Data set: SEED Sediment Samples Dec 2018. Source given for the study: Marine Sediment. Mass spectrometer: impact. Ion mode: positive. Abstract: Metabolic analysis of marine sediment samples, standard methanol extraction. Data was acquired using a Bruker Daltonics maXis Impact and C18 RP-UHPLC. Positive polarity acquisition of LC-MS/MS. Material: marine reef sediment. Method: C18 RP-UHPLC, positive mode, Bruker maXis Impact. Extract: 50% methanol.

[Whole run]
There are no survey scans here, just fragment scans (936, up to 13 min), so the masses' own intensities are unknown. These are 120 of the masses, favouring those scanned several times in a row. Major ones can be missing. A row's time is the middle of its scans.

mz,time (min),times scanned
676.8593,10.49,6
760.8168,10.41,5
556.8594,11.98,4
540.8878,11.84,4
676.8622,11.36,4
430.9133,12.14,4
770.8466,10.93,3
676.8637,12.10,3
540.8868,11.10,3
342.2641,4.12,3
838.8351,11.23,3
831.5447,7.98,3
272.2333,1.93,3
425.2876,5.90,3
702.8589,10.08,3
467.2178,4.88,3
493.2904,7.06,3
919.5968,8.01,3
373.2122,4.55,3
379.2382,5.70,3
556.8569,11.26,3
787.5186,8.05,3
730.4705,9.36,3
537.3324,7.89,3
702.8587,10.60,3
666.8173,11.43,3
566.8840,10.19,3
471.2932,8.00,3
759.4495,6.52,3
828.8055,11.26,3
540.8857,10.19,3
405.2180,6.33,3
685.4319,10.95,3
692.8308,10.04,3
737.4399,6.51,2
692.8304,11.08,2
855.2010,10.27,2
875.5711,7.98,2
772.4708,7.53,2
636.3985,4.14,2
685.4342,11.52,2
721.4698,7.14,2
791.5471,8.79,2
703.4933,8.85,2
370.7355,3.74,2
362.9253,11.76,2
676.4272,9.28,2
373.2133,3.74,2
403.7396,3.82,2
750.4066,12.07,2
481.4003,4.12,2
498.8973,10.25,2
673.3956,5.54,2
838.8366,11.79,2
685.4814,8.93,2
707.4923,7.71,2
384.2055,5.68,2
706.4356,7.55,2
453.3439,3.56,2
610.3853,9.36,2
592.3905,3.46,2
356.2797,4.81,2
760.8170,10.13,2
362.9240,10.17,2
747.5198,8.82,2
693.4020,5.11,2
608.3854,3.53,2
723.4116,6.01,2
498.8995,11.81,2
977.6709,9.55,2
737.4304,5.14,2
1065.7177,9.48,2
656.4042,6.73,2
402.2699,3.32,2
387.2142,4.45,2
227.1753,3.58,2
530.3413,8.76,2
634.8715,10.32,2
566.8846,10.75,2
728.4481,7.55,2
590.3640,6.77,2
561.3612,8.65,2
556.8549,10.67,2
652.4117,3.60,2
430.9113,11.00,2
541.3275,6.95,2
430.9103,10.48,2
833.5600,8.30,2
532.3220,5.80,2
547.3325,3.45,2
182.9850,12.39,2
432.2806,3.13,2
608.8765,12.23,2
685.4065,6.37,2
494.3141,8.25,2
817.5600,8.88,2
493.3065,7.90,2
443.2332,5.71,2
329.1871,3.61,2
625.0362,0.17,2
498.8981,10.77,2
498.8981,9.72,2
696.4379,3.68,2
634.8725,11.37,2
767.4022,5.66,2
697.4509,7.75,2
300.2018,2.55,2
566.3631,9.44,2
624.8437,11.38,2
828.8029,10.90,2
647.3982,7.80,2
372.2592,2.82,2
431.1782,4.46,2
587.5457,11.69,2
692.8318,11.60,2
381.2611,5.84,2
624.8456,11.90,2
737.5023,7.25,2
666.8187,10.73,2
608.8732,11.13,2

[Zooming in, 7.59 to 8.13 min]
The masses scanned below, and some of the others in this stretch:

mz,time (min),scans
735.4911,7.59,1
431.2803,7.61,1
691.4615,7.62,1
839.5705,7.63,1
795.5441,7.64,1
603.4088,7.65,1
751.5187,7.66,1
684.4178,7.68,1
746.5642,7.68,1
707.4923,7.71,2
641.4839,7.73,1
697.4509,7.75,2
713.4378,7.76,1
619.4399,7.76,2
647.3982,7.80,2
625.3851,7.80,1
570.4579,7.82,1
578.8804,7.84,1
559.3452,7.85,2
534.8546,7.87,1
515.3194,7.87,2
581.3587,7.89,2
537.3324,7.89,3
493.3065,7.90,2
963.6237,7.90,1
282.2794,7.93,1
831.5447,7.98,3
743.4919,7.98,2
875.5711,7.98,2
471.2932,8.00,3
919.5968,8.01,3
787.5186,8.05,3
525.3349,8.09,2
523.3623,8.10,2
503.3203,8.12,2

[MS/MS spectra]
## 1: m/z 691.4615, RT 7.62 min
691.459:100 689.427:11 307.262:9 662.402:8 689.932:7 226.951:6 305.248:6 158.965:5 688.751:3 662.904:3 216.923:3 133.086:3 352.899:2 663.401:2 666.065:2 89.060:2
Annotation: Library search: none. No formula scored well. Small ions: 133.086 C6H13O3+, 89.060 C4H9O2+. Possible markers: 133.086 (polyethylene glycol unit), 89.060 (polyethylene glycol unit).

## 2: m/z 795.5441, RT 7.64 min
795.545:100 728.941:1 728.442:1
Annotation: Best ion formula, uncertain: C39H80NaO14+. Another ion of the same compound would help confirm this.

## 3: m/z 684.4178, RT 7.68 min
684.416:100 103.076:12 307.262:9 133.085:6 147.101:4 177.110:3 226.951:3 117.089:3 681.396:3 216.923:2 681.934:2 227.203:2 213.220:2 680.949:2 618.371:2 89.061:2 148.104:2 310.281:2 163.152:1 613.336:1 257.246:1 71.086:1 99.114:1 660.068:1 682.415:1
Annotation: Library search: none. No formula scored well. Small ions: 103.076 C5H11O2+, 71.086 C5H11+.

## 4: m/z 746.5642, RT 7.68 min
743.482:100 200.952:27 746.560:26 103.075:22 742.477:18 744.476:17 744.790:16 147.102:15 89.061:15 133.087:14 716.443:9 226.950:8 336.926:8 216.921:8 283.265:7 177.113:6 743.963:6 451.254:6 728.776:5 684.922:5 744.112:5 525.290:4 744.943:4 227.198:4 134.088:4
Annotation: Best ion formula, uncertain: C37H80NO13+. A better scan would help confirm this.

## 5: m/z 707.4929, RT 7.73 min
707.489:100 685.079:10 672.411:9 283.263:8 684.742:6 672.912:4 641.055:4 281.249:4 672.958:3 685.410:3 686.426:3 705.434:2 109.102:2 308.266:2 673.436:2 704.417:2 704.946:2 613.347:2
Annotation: Best ion formula, uncertain: C35H72NaO12+. Another ion of the same compound would help confirm this.

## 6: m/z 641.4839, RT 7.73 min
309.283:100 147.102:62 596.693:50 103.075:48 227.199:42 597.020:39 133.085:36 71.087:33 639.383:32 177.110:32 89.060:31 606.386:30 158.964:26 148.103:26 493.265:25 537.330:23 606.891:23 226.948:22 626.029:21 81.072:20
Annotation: Best ion formula, uncertain: C33H69O11+.

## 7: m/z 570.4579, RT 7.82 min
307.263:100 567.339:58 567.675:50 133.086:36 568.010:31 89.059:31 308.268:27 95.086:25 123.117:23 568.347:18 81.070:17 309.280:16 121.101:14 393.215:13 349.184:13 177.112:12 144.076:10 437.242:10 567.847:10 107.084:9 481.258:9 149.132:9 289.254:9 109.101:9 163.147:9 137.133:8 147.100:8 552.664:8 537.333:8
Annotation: Best ion formula, uncertain: C29H64NO9+. The call may need more than this one scan.
Fragment ions:
  81.070 C6H9+
  89.059 C4H9O2+
  95.086 C7H11+
  109.101 C8H13+
  121.101 C9H13+
  123.117 C9H15+
  133.086 C6H13O3+
  137.133 C10H17+
  149.132 C11H17+
  177.112 C8H17O4+
  289.254 C20H33O+
  307.263 C20H35O2+
  309.280 C20H37O2+

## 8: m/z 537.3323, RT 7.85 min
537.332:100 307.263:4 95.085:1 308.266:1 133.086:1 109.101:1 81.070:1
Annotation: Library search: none. No formula scored well. Small ions: 109.101 C8H13+, 95.085 C7H11+, 81.070 C6H9+.

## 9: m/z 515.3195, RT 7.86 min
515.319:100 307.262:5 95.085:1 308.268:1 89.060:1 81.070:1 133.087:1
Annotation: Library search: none. No formula scored well. Small ions: 133.087 C6H13O3+, 95.085 C7H11+, 81.070 C6H9+.

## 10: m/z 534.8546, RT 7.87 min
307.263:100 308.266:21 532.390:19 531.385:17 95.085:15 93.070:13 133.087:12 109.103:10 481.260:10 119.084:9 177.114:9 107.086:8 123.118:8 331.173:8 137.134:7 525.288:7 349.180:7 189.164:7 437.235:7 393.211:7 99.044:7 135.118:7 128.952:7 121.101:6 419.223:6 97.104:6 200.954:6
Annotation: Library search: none. No formula scored well. Small ions: 121.101 C9H13+, 107.086 C8H11+, 95.085 C7H11+, 93.070 C7H9+.

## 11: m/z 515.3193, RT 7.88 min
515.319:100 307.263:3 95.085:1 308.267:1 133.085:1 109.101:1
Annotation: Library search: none. No formula scored well. Small ions: 109.101 C8H13+, 95.085 C7H11+.

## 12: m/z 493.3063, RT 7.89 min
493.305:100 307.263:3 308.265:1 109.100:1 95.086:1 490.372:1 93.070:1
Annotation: Best ion formula, uncertain: C30H41N2O4+. A better scan would help confirm this.
Fragment ions:
  93.070 C7H9+
  95.086 C7H11+
  109.100 C8H13+
  307.263 C20H35O2+
  493.305 C30H41N2O4+ (precursor)

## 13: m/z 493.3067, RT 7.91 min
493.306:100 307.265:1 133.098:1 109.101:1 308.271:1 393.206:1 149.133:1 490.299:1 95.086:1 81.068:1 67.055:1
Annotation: Best ion formula, uncertain: C30H41N2O4+. A better scan would help confirm this.
Fragment ions:
  67.055 C5H7+
  95.086 C7H11+
  109.101 C8H13+
  133.098 C5H13N2O2+
  149.133 C11H17+
  393.206 C25H29O4+
  493.306 C30H41N2O4+ (precursor)

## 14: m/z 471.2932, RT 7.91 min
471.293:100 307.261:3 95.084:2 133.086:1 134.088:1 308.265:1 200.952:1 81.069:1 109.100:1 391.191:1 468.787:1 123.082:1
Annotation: Best ion formula, uncertain: C25H43O8+. A better scan would help confirm this.

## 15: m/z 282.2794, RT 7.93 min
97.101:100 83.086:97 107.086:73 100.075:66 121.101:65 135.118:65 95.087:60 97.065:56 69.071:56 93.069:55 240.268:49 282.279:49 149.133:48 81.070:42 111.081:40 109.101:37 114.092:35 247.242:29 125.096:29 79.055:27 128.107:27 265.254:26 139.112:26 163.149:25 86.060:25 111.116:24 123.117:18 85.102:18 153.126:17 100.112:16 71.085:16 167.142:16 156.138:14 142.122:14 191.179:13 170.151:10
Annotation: Tentatively the lipid FA 18:1 amide (C18H35NO, [M+H]+).
Fragment ions:
  69.071 C5H9+
  71.085 C5H11+
  79.055 C6H7+
  81.070 C6H9+
  83.086 C6H11+
  85.102 C6H13+
  86.060 C4H8NO+
  93.069 C7H9+
  97.065 C6H9O+
  97.101 C7H13+
  100.075 C5H10NO+
  100.112 C6H14N+
  107.086 C8H11+
  109.101 C8H13+
  111.081 C7H11O+
  111.116 C8H15+
  114.092 C6H12NO+
  121.101 C9H13+
  123.117 C9H15+
  125.096 C8H13O+
  128.107 C7H14NO+
  135.118 C10H15+
  139.112 C9H15O+
  142.122 C8H16NO+
  149.133 C11H17+
  156.138 C9H18NO+
  240.268 C16H34N+ loss of C2H2O
  247.242 C18H31+ loss of H2O + NH3
  265.254 C18H33O+ loss of NH3
  282.279 C18H36NO+ (precursor)

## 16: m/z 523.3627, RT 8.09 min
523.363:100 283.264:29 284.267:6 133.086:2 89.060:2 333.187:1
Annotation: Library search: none. No formula scored well. Small ions: 133.086 C6H13O3+, 89.060 C4H9O2+.

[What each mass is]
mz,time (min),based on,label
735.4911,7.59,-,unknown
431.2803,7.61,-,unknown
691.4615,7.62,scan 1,unknown
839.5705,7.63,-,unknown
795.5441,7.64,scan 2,tentatively C39H80NaO14+
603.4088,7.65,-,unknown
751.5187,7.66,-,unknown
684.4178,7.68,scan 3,unknown
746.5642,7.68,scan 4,tentatively C37H80NO13+
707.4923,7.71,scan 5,tentatively C35H72NaO12+
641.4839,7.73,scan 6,tentatively C33H69O11+
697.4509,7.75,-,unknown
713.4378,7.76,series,"likely an ethoxylated polymer, one of a series 44.026 Da apart in neutral mass"
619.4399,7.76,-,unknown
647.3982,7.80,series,"likely an ethoxylated polymer, one of a series 44.026 Da apart in neutral mass"
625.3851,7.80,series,"likely an ethoxylated polymer, one of a series 44.026 Da apart in neutral mass"
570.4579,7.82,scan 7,tentatively C29H64NO9+
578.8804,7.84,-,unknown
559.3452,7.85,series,"likely an ethoxylated polymer, one of a series 44.026 Da apart in neutral mass"
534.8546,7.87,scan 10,unknown
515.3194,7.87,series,"likely an ethoxylated polymer, one of a series 44.026 Da apart in neutral mass"
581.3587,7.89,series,"likely an ethoxylated polymer, one of a series 44.026 Da apart in neutral mass"
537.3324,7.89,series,"likely an ethoxylated polymer, one of a series 44.026 Da apart in neutral mass"
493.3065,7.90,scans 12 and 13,tentatively C30H41N2O4+
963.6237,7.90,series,"likely an ethoxylated polymer, one of a series 44.026 Da apart in neutral mass"
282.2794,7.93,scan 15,"tentatively FA 18:1 amide, C18H35NO [M+H]+, usually a lab contaminant"
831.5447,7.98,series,"likely an ethoxylated polymer, one of a series 44.026 Da apart in neutral mass"
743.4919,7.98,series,"likely an ethoxylated polymer, one of a series 44.026 Da apart in neutral mass"
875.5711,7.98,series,"likely an ethoxylated polymer, one of a series 44.026 Da apart in neutral mass"
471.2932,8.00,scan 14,"tentatively C25H43O8+, in a PEG-type series, so probably a contaminant"
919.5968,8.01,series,"likely an ethoxylated polymer, one of a series 44.026 Da apart in neutral mass"
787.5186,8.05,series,"likely an ethoxylated polymer, one of a series 44.026 Da apart in neutral mass"
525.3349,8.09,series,"likely an ethoxylated polymer, one of a series 44.026 Da apart in neutral mass"
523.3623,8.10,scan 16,unknown
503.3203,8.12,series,"likely an ethoxylated polymer, one of a series 44.026 Da apart in neutral mass"